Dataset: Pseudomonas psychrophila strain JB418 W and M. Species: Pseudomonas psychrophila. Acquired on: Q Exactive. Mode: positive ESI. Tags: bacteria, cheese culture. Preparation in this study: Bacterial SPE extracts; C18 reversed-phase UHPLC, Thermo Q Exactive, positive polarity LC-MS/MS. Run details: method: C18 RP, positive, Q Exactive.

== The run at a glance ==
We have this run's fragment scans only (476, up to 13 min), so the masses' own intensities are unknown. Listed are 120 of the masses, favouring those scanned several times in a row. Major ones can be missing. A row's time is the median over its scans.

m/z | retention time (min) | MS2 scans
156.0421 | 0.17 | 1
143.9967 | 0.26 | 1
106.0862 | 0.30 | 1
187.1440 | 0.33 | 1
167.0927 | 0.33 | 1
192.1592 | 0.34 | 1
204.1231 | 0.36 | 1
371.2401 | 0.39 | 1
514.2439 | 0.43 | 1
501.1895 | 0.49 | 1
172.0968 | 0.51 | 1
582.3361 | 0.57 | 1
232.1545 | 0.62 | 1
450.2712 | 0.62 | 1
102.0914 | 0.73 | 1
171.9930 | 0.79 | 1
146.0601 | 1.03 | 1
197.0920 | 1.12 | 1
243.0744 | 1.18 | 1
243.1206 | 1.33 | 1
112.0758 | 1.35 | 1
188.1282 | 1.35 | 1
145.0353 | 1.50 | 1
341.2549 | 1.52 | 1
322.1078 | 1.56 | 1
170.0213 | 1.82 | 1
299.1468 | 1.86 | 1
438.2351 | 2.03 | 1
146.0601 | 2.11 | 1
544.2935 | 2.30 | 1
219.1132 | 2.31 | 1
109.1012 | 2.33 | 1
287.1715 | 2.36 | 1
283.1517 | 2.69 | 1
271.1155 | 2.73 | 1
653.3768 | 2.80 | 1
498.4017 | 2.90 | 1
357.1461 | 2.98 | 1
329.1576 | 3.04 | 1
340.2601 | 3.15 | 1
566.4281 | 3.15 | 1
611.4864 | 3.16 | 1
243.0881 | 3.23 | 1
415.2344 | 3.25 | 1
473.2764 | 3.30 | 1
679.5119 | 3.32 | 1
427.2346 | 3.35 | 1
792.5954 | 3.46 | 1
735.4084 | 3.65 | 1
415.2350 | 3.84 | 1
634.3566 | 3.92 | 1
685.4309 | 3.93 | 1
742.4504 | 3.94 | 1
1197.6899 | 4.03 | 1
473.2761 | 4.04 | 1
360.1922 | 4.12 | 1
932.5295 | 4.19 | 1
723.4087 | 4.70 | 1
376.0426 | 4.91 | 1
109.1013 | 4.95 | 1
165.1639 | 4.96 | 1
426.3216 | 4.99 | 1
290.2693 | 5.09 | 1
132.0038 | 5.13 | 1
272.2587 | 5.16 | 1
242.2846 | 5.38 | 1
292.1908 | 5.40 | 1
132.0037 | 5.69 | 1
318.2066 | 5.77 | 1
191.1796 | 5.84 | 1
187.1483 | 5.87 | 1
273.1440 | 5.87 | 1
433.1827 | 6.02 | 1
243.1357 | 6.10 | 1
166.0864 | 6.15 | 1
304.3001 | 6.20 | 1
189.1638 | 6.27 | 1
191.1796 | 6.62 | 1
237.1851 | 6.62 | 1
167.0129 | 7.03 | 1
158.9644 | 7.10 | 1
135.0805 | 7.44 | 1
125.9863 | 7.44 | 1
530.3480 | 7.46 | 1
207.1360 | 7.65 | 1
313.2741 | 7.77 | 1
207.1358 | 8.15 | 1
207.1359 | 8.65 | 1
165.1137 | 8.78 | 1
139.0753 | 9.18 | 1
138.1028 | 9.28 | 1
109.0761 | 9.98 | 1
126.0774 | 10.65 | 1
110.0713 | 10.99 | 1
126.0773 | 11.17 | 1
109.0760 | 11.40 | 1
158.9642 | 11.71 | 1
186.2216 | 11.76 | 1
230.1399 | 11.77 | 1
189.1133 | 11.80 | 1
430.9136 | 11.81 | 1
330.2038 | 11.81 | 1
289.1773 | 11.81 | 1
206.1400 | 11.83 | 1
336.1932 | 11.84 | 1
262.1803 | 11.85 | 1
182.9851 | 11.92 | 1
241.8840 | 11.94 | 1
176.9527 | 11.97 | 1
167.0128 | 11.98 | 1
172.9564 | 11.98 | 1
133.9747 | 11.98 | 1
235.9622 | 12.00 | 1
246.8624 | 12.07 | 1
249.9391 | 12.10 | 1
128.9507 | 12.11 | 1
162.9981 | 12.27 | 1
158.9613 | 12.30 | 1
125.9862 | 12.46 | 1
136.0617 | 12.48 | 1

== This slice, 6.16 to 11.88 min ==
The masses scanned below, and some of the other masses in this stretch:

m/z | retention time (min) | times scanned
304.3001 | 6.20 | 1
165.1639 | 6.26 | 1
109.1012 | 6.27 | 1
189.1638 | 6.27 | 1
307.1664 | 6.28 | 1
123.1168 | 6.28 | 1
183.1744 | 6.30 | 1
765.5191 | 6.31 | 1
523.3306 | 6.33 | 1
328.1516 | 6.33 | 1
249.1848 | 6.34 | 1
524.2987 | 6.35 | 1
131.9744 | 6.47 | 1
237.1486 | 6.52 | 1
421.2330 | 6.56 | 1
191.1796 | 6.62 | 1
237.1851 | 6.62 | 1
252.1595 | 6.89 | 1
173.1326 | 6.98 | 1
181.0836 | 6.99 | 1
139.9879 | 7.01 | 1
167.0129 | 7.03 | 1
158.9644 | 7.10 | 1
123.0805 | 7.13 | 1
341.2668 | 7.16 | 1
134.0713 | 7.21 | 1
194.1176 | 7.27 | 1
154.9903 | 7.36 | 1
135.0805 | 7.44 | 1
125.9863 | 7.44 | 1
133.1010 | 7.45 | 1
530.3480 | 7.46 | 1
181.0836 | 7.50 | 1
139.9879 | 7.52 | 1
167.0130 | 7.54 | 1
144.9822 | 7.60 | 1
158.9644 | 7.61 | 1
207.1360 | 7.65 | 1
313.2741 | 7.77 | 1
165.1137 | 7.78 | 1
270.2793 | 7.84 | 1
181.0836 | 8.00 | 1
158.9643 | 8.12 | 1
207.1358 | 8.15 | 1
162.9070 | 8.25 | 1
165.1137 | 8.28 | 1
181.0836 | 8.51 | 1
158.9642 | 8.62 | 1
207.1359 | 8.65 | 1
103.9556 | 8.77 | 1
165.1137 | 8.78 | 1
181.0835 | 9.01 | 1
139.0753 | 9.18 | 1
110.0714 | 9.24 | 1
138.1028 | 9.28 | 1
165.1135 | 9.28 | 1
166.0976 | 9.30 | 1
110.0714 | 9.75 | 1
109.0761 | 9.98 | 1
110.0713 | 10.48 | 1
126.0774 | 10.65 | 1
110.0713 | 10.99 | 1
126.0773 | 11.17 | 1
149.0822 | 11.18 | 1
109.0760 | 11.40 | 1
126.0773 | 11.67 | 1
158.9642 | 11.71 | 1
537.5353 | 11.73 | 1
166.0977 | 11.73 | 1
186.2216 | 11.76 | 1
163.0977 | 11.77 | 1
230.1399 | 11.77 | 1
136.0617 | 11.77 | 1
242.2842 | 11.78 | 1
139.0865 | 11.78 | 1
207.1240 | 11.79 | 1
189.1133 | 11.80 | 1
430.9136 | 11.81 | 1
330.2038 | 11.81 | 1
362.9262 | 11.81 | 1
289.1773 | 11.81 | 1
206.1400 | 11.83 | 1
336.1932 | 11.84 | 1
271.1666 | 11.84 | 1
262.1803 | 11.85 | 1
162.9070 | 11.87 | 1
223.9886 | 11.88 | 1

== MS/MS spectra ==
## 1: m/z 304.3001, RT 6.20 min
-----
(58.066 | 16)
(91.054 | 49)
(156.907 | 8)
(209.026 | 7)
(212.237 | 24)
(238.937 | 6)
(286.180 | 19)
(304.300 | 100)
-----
Benzododecinium, CCCCCCCCCCCC[N+](C)(C)Cc1ccccc1 or a close isomer (C21H38N, [M]+). Confidence 0.93. Class: Benzene and substituted derivatives.
Peak assignments: 58.066 C3H8N+ | 91.054 C7H7+ | 212.237 C14H30N+ loss of C7H8 | 304.300 C21H38N+ (precursor)

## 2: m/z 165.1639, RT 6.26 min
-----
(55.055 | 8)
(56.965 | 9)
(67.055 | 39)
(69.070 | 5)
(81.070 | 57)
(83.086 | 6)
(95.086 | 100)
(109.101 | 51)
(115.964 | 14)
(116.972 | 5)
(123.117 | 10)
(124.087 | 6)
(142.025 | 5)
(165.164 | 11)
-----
The ion is C12H21+. Confidence 1.00.
Peak assignments: 55.055 C4H7+ loss of C8H14 | 67.055 C5H7+ loss of C7H14 | 69.070 C5H9+ loss of C7H12 | 81.070 C6H9+ loss of C6H12 | 83.086 C6H11+ loss of C6H10 | 95.086 C7H11+ loss of C5H10 | 109.101 C8H13+ loss of C4H8 | 123.117 C9H15+ loss of C3H6 | 165.164 C12H21+ (precursor)
Chance of each structure for C12H22O [M+H-H2O]+: 0.06 Geosmin, CC1CCCC2(C)CCCCC12O | 0.06 dodeca-3,5-dien-2-ol, CCCCCCC=CC=CC(C)O | 0.03 CCC=CC=CC(O)CCCCC (in silico) | 0.85 not listed

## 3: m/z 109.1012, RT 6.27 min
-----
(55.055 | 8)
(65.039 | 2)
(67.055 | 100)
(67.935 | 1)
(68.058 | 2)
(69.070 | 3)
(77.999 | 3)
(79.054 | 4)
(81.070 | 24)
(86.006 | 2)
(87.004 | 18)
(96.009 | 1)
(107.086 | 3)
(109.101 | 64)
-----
The ion is C8H13+. Confidence 1.00.
Peak assignments: 55.055 C4H7+ loss of C4H6 | 67.055 C5H7+ loss of C3H6 | 81.070 C6H9+ loss of C2H4 | 109.101 C8H13+ (precursor)

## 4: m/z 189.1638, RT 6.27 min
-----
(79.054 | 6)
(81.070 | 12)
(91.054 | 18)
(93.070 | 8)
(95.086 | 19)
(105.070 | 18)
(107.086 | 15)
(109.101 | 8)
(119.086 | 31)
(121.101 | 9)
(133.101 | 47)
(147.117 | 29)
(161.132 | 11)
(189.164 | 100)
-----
The ion is C14H21+. Confidence 1.00.
Peak assignments: 79.054 C6H7+ loss of C8H14 | 81.070 C6H9+ loss of C8H12 | 91.054 C7H7+ loss of C7H14 | 93.070 C7H9+ loss of C7H12 | 95.086 C7H11+ loss of C7H10 | 105.070 C8H9+ loss of C6H12 | 107.086 C8H11+ loss of C6H10 | 109.101 C8H13+ loss of C6H8 | 119.086 C9H11+ loss of C5H10 | 121.101 C9H13+ loss of C5H8 | 133.101 C10H13+ loss of C4H8 | 147.117 C11H15+ loss of C3H6 | 161.132 C12H17+ loss of C2H4 | 189.164 C14H21+ (precursor)

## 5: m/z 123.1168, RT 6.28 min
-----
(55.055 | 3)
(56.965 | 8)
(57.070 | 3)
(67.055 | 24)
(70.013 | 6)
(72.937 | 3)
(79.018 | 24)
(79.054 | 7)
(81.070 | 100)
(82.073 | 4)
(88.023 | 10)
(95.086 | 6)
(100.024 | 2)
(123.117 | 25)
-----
The ion is C9H15+. Confidence 1.00.
Peak assignments: 67.055 C5H7+ loss of C4H8 | 79.054 C6H7+ loss of C3H8 | 81.070 C6H9+ loss of C3H6 | 95.086 C7H11+ loss of C2H4 | 123.117 C9H15+ (precursor)

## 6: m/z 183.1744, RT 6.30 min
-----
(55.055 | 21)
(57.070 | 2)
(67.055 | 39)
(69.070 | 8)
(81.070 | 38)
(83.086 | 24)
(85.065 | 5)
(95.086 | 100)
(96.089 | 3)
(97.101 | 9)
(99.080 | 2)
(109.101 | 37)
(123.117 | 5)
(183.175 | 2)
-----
Ion C12H23O+, likely [M+H]+ of C12H22O; structure open. Confidence 0.70.
Peak assignments: 55.055 C4H7+ loss of C8H16O | 67.055 C5H7+ loss of C7H16O | 69.070 C5H9+ loss of C7H14O | 81.070 C6H9+ loss of C6H14O | 83.086 C6H11+ loss of C6H12O | 85.065 C5H9O+ loss of C7H14 | 95.086 C7H11+ loss of C5H12O | 97.101 C7H13+ loss of C5H10O | 109.101 C8H13+ loss of C4H10O | 123.117 C9H15+ loss of C3H8O | 183.175 C12H23O+ (precursor)

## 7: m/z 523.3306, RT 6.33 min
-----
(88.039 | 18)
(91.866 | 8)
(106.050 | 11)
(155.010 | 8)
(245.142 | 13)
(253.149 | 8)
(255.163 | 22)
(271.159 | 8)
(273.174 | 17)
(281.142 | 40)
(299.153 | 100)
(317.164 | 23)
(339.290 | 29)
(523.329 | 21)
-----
Small ions: 106.050 C3H8NO3+, 88.039 C3H6NO2+.

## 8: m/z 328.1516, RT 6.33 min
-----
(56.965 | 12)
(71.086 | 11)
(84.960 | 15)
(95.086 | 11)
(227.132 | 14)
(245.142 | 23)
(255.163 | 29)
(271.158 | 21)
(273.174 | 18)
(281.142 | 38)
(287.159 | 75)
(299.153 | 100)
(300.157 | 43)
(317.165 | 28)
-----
Small ions: 95.086 C7H11+, 71.086 C5H11+.

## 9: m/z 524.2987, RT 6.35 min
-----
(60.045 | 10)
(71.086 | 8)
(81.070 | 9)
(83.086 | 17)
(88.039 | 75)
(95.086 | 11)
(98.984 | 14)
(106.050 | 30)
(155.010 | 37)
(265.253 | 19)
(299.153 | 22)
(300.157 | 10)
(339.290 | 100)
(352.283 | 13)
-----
[M+H]+ of LPS 18:1, C24H46NO9P. Confidence 0.92.
Peak assignments: 60.045 C2H6NO+ | 71.086 C5H11+ | 81.070 C6H9+ | 83.086 C6H11+ | 88.039 C3H6NO2+ | 95.086 C7H11+ | 98.984 H4O4P+ | 106.050 C3H8NO3+ | 155.010 C3H8O5P+ | 265.253 C18H33O+ | 339.290 C21H39O3+ loss of C3H8NO6P | 352.283 C21H38NO3+ loss of C3H9O6P

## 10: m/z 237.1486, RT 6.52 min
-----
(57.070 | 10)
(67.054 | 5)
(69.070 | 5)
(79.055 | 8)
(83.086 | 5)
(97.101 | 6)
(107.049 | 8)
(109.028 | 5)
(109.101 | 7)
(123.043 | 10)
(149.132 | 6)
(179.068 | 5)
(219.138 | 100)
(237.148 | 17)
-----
The ion is C14H21O3+. Confidence 0.99.
Peak assignments: 57.070 C4H9+ loss of C10H12O3 | 67.054 C5H7+ loss of C9H14O3 | 69.070 C5H9+ loss of C9H12O3 | 79.055 C6H7+ loss of C8H14O3 | 83.086 C6H11+ loss of C8H10O3 | 97.101 C7H13+ loss of C7H8O3 | 107.049 C7H7O+ loss of C7H14O2 | 109.028 C6H5O2+ loss of C8H16O | 109.101 C8H13+ loss of C6H8O3 | 149.132 C11H17+ loss of C3H4O3 | 219.138 C14H19O2+ loss of H2O | 237.148 C14H21O3+ (precursor)

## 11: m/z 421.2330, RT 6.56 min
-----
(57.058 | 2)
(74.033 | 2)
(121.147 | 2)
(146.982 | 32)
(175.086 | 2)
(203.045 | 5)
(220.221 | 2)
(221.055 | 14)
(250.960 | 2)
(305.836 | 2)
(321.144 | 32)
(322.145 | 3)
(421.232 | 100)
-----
Ion C18H39NaO7P+, likely [M+Na]+ of C18H39O7P; structure open. Confidence 0.98. Class: Organic phosphoric acids and derivatives.
Peak assignments: 146.982 C2H5NaO4P+ | 203.045 C6H13NaO4P+ | 221.055 C6H15NaO5P+ | 321.144 C12H27NaO6P+ loss of C6H12O | 421.232 C18H39NaO7P+ (precursor)
Chance of each structure for C18H39O7P [M+Na]+: 0.17 Tri(butoxyethyl)phosphate, CCCCOCCOP(=O)(OCCOCCCC)OCCOCCCC | 0.83 not listed

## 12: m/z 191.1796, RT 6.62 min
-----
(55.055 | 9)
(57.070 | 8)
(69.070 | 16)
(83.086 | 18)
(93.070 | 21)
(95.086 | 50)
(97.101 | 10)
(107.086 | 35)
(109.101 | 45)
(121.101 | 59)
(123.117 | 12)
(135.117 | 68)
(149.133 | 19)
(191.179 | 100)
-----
The ion is C14H23+. Confidence 1.00.
Peak assignments: 55.055 C4H7+ loss of C10H16 | 57.070 C4H9+ loss of C10H14 | 69.070 C5H9+ loss of C9H14 | 83.086 C6H11+ loss of C8H12 | 93.070 C7H9+ loss of C7H14 | 95.086 C7H11+ loss of C7H12 | 97.101 C7H13+ loss of C7H10 | 107.086 C8H11+ loss of C6H12 | 109.101 C8H13+ loss of C6H10 | 121.101 C9H13+ loss of C5H10 | 123.117 C9H15+ loss of C5H8 | 135.117 C10H15+ loss of C4H8 | 149.133 C11H17+ loss of C3H6 | 191.179 C14H23+ (precursor)

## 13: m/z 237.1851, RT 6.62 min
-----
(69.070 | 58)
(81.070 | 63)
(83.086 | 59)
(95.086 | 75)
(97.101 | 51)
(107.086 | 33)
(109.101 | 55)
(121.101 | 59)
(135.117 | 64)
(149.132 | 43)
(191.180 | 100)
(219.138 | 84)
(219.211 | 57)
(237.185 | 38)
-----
The ion is C15H25O2+. Confidence 1.00.
Peak assignments: 69.070 C5H9+ loss of C10H16O2 | 81.070 C6H9+ loss of C9H16O2 | 83.086 C6H11+ loss of C9H14O2 | 95.086 C7H11+ loss of C8H14O2 | 97.101 C7H13+ loss of C8H12O2 | 107.086 C8H11+ loss of C7H14O2 | 109.101 C8H13+ loss of C7H12O2 | 121.101 C9H13+ loss of C6H12O2 | 135.117 C10H15+ loss of C5H10O2 | 149.132 C11H17+ loss of C4H8O2 | 191.180 C14H23+ loss of CH2O2 | 237.185 C15H25O2+ (precursor)
Chance of each structure for C15H24O2 [M+H]+: 0.19 Geranyl tiglate, CC=C(C)C(=O)OCC=C(C)CCC=C(C)C | 0.05 Latia luciferin, CC(=COC=O)CCC1=C(C)CCCC1(C)C | 0.04 farnesoic acid, CC(C)=CCCC(C)=CCCC(C)=CC(=O)O | 0.72 not listed

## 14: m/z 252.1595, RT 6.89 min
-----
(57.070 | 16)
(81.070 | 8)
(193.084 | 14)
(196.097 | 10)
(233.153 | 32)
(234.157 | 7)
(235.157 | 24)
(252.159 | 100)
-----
[M+H]+ of C14H21NO3; best candidate, uncertain: 2,6-Di-tert-butyl-4-nitrophenol, CC(C)(C)c1cc([N+](=O)[O-])cc(C(C)(C)C)c1O. Confidence 0.53.
Peak assignments: 57.070 C4H9+ loss of C10H13NO3 | 81.070 C6H9+ loss of C8H13NO3 | 196.097 C10H14NO3+ loss of C4H8 | 235.157 C14H21NO2+• | 252.159 C14H22NO3+ (precursor)
Chance of each structure for C14H21NO3 [M+H]+: 0.53 2,6-Di-tert-butyl-4-nitrophenol, CC(C)(C)c1cc([N+](=O)[O-])cc(C(C)(C)C)c1O | 0.05 2,4-di-tert-butyl-6-nitrophenol, CC(C)(C)c1cc([N+](=O)[O-])c(O)c(C(C)(C)C)c1 | 0.42 not listed

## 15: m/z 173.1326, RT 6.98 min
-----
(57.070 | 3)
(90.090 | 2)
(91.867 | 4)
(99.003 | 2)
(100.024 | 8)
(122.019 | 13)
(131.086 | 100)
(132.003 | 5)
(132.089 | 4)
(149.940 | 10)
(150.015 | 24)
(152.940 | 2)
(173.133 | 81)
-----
The ion is C13H17+. Confidence 1.00.
Peak assignments: 131.086 C10H11+ loss of C3H6 | 173.133 C13H17+ (precursor)
Chance of each structure: 0.16 1,4,4-trimethyl-2,3-dihydronaphthalen-1-ol, CC1(C)CCC(C)(O)c2ccccc21 as [M+H-H2O]+ | 0.06 1,1,6-Trimethyl-1,2-dihydronaphthalene, Cc1ccc2c(c1)C=CCC2(C)C as [M+H]+ | 0.05 2-(5,6,7,8-tetrahydronaphthalen-2-yl)propan-2-ol, CC(C)(O)c1ccc2c(c1)CCCC2 as [M+H-H2O]+ | 0.73 not listed

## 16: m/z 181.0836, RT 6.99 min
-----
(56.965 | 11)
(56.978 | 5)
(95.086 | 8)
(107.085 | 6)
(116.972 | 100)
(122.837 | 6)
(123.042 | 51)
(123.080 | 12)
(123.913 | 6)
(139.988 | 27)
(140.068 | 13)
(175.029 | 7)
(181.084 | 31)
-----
Small ions: 95.086 C7H11+.

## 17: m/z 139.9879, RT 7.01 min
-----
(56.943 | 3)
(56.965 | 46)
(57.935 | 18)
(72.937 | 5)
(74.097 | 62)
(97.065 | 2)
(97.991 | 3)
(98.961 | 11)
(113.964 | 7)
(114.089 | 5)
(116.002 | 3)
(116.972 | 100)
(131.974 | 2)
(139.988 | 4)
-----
Reads as inorganic or metal-containing ion. Confidence 0.80.

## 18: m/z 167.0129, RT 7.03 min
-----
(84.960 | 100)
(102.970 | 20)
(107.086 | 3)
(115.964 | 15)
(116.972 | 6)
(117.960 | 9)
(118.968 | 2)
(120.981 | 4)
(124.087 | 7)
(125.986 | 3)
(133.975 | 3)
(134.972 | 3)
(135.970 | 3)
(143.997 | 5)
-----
Reads as inorganic or metal-containing ion. Confidence 0.80.

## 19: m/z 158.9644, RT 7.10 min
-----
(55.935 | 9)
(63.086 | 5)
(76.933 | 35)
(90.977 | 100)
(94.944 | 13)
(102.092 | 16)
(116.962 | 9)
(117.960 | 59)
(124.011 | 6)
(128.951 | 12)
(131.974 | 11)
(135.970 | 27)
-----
Reads as salt cluster ion. Confidence 0.80.

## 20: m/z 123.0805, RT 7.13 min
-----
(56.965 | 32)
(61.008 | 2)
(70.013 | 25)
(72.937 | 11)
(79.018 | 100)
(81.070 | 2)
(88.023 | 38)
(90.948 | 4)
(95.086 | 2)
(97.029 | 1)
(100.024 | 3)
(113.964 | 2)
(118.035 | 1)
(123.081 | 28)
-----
Ion C8H11O+, likely [M+H]+ of C8H10O; structure open.

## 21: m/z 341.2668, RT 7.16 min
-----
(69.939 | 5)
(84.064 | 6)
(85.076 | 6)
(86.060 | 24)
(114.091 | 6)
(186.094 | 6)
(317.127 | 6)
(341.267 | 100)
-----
The ion is C18H38NaO4+. Another ion of the same compound would help confirm this.

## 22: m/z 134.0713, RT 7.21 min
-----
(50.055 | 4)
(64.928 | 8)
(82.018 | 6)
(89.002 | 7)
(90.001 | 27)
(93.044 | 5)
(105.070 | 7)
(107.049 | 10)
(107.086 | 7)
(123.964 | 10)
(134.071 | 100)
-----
The ion is C7H8N3+. A better scan would help confirm this.

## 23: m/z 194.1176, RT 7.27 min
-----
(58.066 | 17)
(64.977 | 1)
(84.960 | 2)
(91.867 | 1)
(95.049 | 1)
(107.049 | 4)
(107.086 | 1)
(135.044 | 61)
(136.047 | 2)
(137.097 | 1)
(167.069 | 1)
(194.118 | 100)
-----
[M]+ of C11H16NO2; best candidate, uncertain: (4-carboxyphenyl)methyl-trimethylazanium, C[N+](C)(C)Cc1ccc(C(=O)O)cc1. Confidence 0.57.
Peak assignments: 58.066 C3H8N+ loss of C8H8O2 | 107.049 C7H7O+ loss of C4H9NO | 135.044 C8H7O2+ loss of C3H9N | 194.118 C11H16NO2+ (precursor)
Chance of each structure for C11H16NO2 [M]+: 0.57 (4-carboxyphenyl)methyl-trimethylazanium, C[N+](C)(C)Cc1ccc(C(=O)O)cc1 | 0.06 (3-carboxyphenyl)methyl-trimethylazanium, C[N+](C)(C)Cc1cccc(C(=O)O)c1 | 0.37 not listed

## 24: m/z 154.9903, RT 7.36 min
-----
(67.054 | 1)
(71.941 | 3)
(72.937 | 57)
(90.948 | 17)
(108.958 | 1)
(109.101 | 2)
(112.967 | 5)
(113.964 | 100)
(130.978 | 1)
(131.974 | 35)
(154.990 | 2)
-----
Reads as inorganic or metal-containing ion. Confidence 0.80.

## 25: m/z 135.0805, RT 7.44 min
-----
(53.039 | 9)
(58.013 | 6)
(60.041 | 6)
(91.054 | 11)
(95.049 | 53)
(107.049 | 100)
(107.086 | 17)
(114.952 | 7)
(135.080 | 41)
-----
The ion is C9H11O+. Confidence 1.00. Class: Phenol ethers.
Peak assignments: 53.039 C4H5+ loss of C5H6O | 91.054 C7H7+ loss of C2H4O | 95.049 C6H7O+ loss of C3H4 | 107.049 C7H7O+ loss of C2H4 | 107.086 C8H11+ loss of CO | 135.080 C9H11O+ (precursor)

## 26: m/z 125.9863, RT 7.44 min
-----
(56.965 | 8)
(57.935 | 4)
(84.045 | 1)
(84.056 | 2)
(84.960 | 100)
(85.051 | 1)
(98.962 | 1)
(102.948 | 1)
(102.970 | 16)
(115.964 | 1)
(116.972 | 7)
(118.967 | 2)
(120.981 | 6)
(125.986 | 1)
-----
Reads as inorganic or metal-containing ion. Confidence 0.80.

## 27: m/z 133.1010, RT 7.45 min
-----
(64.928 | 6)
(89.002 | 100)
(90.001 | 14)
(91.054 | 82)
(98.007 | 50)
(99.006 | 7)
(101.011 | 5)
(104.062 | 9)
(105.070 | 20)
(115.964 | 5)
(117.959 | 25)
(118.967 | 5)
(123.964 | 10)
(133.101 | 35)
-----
The ion is C10H13+. Some main peaks are unassigned, so the spectrum may be mixed.

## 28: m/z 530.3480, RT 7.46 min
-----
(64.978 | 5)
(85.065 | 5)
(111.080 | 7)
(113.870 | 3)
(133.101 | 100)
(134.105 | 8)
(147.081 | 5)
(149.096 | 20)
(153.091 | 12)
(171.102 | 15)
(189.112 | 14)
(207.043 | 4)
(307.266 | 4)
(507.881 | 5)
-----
Ion C31H48NO6+, likely [M+NH4]+ of C31H44O6; structure open. Confidence 0.85. Class: Benzene and substituted derivatives.
Peak assignments: 85.065 C5H9O+ | 111.080 C7H11O+ | 133.101 C10H13+ | 147.081 C10H11O+ | 149.096 C10H13O+ | 153.091 C9H13O2+ | 171.102 C9H15O3+ | 189.112 C9H17O4+

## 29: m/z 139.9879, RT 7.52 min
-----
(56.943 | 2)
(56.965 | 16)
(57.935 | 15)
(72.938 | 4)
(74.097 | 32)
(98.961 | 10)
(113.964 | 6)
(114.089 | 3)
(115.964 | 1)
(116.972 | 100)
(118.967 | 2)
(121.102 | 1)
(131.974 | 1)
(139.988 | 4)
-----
Reads as inorganic or metal-containing ion. Confidence 0.80.

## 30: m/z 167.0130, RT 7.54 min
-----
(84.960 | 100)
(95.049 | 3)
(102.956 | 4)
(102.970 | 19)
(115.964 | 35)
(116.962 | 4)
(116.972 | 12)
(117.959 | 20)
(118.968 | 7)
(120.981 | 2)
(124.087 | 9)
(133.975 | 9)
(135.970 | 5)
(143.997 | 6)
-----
Reads as inorganic or metal-containing ion. Confidence 0.80.

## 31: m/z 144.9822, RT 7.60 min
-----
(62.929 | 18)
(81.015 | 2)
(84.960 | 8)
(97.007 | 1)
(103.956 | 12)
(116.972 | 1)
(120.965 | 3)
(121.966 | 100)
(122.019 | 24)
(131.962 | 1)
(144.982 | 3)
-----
Reads as inorganic or metal-containing ion. Confidence 0.80.

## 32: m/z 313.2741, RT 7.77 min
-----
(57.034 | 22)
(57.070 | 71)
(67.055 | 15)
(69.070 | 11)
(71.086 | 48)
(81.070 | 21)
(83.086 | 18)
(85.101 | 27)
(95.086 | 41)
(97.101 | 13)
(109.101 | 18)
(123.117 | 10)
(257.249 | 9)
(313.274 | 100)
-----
The ion is C19H37O3+. Confidence 1.00. Class: Glycerolipids.
Peak assignments: 57.034 C3H5O+ | 57.070 C4H9+ | 67.055 C5H7+ | 69.070 C5H9+ | 71.086 C5H11+ | 81.070 C6H9+ | 83.086 C6H11+ | 85.101 C6H13+ | 95.086 C7H11+ | 97.101 C7H13+ | 109.101 C8H13+ | 123.117 C9H15+ loss of C10H22O3 | 313.274 C19H37O3+ (precursor)

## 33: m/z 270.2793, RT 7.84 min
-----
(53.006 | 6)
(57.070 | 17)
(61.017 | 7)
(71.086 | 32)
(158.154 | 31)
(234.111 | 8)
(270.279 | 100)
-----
Ion C17H36NO+, likely [M+H]+ of C17H35NO; structure open. Confidence 0.96.
Peak assignments: 57.070 C4H9+ | 71.086 C5H11+ loss of C12H25NO | 158.154 C9H20NO+ loss of C8H16 | 270.279 C17H36NO+ (precursor)
Chance of each structure for C17H35NO [M+H]+: 0.28 N,N-bis(2-ethylhexyl)formamide, CCCCC(CC)CN(C=O)CC(CC)CCCC | 0.06 N,N-dioctylformamide, CCCCCCCCN(C=O)CCCCCCCC | 0.04 N-octylnonanamide, CCCCCCCCNC(=O)CCCCCCCC | 0.62 not listed

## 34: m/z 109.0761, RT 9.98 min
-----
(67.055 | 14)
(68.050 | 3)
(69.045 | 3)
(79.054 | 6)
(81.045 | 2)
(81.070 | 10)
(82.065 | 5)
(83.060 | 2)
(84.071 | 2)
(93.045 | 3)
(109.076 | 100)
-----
Ion C6H9N2+, likely [M+H]+ of C6H8N2; structure open. Confidence 0.99.
Peak assignments: 67.055 C5H7+ loss of CH2N2 | 68.050 C4H6N+ loss of C2H3N | 69.045 C3H5N2+ loss of C3H4 | 81.045 C4H5N2+ loss of C2H4 | 82.065 C5H8N+ loss of HCN | 83.060 C4H7N2+ loss of C2H2 | 93.045 C5H5N2+ loss of CH4 | 109.076 C6H9N2+ (precursor)
Chance of each structure for C6H8N2 [M+H]+: 0.14 2,6-dimethylpyrazine, Cc1cncc(C)n1 | 0.05 2,5-dimethylpyrazine, Cc1cnc(C)cn1 | 0.81 not listed

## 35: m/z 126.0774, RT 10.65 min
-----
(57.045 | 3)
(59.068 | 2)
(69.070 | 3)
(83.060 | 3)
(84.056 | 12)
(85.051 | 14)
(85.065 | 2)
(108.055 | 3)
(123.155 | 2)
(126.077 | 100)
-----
The ion is C4H8N5+. Confidence 1.00. Class: Triazines.
Peak assignments: 57.045 C2H5N2+ loss of C2H3N3 | 84.056 C3H6N3+ loss of CH2N2 | 126.077 C4H8N5+ (precursor)

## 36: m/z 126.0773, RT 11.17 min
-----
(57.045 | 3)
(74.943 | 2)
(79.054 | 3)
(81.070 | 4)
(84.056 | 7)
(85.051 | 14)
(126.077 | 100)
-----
The ion is C4H8N5+. Confidence 0.99. Class: Triazines.
Peak assignments: 57.045 C2H5N2+ loss of C2H3N3 | 84.056 C3H6N3+ loss of CH2N2 | 126.077 C4H8N5+ (precursor)

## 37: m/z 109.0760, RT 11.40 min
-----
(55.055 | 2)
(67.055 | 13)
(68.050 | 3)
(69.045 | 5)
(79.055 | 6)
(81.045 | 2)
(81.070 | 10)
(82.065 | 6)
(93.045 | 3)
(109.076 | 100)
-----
Ion C6H9N2+, likely [M+H]+ of C6H8N2; structure open. Confidence 0.99.
Peak assignments: 55.055 C4H7+ loss of C2H2N2 | 67.055 C5H7+ loss of CH2N2 | 68.050 C4H6N+ loss of C2H3N | 69.045 C3H5N2+ loss of C3H4 | 81.045 C4H5N2+ loss of C2H4 | 82.065 C5H8N+ loss of HCN | 93.045 C5H5N2+ loss of CH4 | 109.076 C6H9N2+ (precursor)
Chance of each structure for C6H8N2 [M+H]+: 0.14 2,6-dimethylpyrazine, Cc1cncc(C)n1 | 0.05 2,5-dimethylpyrazine, Cc1cnc(C)cn1 | 0.81 not listed

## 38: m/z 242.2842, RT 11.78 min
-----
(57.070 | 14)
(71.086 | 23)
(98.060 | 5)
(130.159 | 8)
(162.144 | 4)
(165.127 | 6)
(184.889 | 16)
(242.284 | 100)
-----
The ion is C16H36N+. Confidence 1.00. Class: Organonitrogen compounds.
Peak assignments: 57.070 C4H9+ loss of C12H27N | 71.086 C5H11+ loss of C11H25N | 130.159 C8H20N+ loss of C8H16 | 242.284 C16H36N+ (precursor)

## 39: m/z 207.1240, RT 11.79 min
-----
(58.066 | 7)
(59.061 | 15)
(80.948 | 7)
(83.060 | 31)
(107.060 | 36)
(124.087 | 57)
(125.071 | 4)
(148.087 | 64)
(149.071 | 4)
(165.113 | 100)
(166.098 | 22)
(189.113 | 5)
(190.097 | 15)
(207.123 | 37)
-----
The ion is C10H15N4O+. Confidence 0.99.
Peak assignments: 58.066 C3H8N+ loss of C7H7N3O | 59.061 C2H7N2+ loss of C8H8N2O | 83.060 C4H7N2+ loss of C6H8N2O | 107.060 C6H7N2+ loss of C4H8N2O | 124.087 C6H10N3+ loss of C4H5NO | 125.071 C6H9N2O+ loss of C4H6N2 | 148.087 C8H10N3+ loss of C2H5NO | 149.071 C8H9N2O+ loss of C2H6N2 | 165.113 C8H13N4+ loss of C2H2O | 166.098 C8H12N3O+ loss of C2H3N | 189.113 C10H13N4+ loss of H2O | 190.097 C10H12N3O+ loss of NH3 | 207.123 C10H15N4O+ (precursor)

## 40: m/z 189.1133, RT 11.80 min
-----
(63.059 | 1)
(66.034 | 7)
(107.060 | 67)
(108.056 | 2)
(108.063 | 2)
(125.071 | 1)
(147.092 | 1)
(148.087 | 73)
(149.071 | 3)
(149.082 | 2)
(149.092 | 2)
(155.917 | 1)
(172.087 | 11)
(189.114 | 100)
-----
The ion is C10H13N4+. Confidence 0.99.
Peak assignments: 66.034 C4H4N+ loss of C6H9N3 | 107.060 C6H7N2+ loss of C4H6N2 | 148.087 C8H10N3+ loss of C2H3N | 172.087 C10H10N3+ loss of NH3 | 189.114 C10H13N4+ (precursor)

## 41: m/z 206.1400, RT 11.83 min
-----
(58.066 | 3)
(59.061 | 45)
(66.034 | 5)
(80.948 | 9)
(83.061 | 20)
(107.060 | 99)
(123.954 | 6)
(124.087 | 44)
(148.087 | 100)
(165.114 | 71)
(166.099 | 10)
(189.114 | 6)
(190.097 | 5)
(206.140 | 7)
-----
The ion is C10H16N5+. Confidence 0.90.
Peak assignments: 59.061 C2H7N2+ loss of C8H9N3 | 66.034 C4H4N+ loss of C6H12N4 | 83.061 C4H7N2+ loss of C6H9N3 | 107.060 C6H7N2+ loss of C4H9N3 | 124.087 C6H10N3+ loss of C4H6N2 | 148.087 C8H10N3+ loss of C2H6N2 | 165.114 C8H13N4+ loss of C2H3N | 189.114 C10H13N4+ loss of NH3 | 206.140 C10H16N5+ (precursor)

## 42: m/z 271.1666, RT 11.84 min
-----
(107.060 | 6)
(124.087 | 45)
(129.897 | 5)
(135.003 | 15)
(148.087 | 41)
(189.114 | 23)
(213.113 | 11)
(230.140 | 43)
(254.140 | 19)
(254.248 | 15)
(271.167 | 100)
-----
Ion formula probably C14H19N6+. Confidence 0.58.
Peak assignments: 107.060 C6H7N2+ loss of C8H12N4 | 124.087 C6H10N3+ loss of C8H9N3 | 148.087 C8H10N3+ loss of C6H9N3 | 189.114 C10H13N4+ loss of C4H6N2 | 213.113 C12H13N4+ loss of C2H6N2 | 230.140 C12H16N5+ loss of C2H3N | 254.140 C14H16N5+ loss of NH3 | 271.167 C14H19N6+ (precursor)

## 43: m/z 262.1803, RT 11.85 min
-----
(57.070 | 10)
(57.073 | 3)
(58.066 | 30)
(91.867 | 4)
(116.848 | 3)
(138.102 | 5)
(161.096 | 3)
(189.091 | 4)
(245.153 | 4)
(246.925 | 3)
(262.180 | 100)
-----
The ion is C16H24NO2+. Confidence 1.00.
Peak assignments: 57.070 C4H9+ | 58.066 C3H8N+ | 161.096 C11H13O+ loss of C5H11NO | 189.091 C12H13O2+ loss of C4H11N | 245.153 C16H21O2+ loss of NH3 | 262.180 C16H24NO2+ (precursor)

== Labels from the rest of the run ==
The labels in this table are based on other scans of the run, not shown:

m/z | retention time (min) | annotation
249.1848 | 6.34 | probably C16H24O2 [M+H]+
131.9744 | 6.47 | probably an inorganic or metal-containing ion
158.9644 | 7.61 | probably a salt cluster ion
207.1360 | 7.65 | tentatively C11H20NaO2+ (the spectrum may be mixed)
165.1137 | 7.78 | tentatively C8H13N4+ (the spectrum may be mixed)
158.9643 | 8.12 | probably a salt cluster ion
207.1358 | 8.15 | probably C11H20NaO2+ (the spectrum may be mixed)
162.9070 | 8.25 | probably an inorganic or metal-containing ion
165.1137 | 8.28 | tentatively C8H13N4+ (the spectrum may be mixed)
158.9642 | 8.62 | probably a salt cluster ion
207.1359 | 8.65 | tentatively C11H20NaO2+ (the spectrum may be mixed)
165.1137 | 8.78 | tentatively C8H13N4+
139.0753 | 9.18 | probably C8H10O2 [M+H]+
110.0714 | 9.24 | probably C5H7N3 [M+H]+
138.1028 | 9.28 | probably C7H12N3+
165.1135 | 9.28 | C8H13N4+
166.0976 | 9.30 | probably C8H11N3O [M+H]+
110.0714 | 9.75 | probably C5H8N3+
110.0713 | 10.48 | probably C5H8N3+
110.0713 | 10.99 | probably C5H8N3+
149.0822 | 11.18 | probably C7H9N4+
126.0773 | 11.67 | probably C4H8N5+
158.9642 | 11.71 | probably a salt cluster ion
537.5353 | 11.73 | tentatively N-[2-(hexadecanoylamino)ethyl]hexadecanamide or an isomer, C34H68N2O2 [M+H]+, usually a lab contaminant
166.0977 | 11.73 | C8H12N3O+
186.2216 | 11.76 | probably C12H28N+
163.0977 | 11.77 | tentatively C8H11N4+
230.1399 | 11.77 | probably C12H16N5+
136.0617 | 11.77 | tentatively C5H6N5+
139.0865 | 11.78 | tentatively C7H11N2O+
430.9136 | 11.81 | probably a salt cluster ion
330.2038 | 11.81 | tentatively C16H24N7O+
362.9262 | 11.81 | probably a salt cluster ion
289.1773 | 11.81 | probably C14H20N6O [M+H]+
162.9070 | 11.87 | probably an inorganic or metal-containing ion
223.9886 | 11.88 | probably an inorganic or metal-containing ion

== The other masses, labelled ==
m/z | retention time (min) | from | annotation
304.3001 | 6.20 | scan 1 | Benzododecinium or an isomer, C21H38N [M]+, usually a lab contaminant
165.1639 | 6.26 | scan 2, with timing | probably [M+H-H2O]+ of the molecule that gives 183.1744 (C12H22O)
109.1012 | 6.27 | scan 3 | C8H13+
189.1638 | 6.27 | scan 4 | C14H21+
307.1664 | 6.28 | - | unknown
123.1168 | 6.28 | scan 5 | C9H15+
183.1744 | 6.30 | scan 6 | probably C12H22O [M+H]+
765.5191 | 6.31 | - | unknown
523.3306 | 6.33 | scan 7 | unknown
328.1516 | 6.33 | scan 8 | unknown
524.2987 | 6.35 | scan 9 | LPS 18:1, C24H46NO9P [M+H]+
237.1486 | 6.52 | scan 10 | C14H21O3+
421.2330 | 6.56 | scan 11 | probably C18H39O7P [M+Na]+
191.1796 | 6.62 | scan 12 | C14H23+
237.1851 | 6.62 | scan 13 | C15H25O2+
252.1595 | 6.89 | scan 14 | tentatively 2,6-Di-tert-butyl-4-nitrophenol, C14H21NO3 [M+H]+, usually a lab contaminant
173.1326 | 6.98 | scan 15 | C13H17+
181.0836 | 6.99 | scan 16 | unknown
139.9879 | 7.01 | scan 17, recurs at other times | probably an inorganic or metal-containing ion (perhaps background, or a peak's tail)
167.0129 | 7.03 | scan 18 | probably an inorganic or metal-containing ion
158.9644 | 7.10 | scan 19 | probably a salt cluster ion
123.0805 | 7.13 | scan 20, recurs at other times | probably C8H10O [M+H]+ (perhaps background, or a peak's tail)
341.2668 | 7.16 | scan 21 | probably C18H38NaO4+
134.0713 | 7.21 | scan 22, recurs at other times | probably C7H8N3+ (perhaps background, or a peak's tail)
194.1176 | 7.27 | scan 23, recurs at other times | tentatively (4-carboxyphenyl)methyl-trimethylazanium, C11H16NO2 [M]+, usually a lab contaminant (perhaps background, or a peak's tail)
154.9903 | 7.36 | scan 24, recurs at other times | probably an inorganic or metal-containing ion (perhaps background, or a peak's tail)
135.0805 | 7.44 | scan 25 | C9H11O+
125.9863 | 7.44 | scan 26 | probably an inorganic or metal-containing ion
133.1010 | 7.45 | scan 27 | probably C10H13+ (the spectrum may be mixed)
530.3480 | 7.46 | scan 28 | probably C31H44O6 [M+NH4]+
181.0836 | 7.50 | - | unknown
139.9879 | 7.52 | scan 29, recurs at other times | probably an inorganic or metal-containing ion (perhaps background, or a peak's tail)
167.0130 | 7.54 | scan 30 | probably an inorganic or metal-containing ion
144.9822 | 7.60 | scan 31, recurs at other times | probably an inorganic or metal-containing ion (perhaps background, or a peak's tail)
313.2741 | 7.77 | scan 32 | C19H37O3+
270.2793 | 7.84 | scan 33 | probably C17H35NO [M+H]+
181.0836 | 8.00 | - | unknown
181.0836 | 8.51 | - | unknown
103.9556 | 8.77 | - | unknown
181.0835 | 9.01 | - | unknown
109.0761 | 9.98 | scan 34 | probably C6H8N2 [M+H]+
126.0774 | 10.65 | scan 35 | C4H8N5+
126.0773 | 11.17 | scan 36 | C4H8N5+
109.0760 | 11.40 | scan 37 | probably C6H8N2 [M+H]+
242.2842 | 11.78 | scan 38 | C16H36N+
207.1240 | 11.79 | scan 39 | C10H15N4O+
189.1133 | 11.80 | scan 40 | C10H13N4+
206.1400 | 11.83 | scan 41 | C10H16N5+
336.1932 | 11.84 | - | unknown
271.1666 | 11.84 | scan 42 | tentatively C14H19N6+
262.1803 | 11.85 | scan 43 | C16H24NO2+

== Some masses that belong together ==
- At 6.30 min, 2 masses probably come from one molecule, C12H22O: 183.1744 [M+H]+ and 165.1639 [M+H-H2O]+.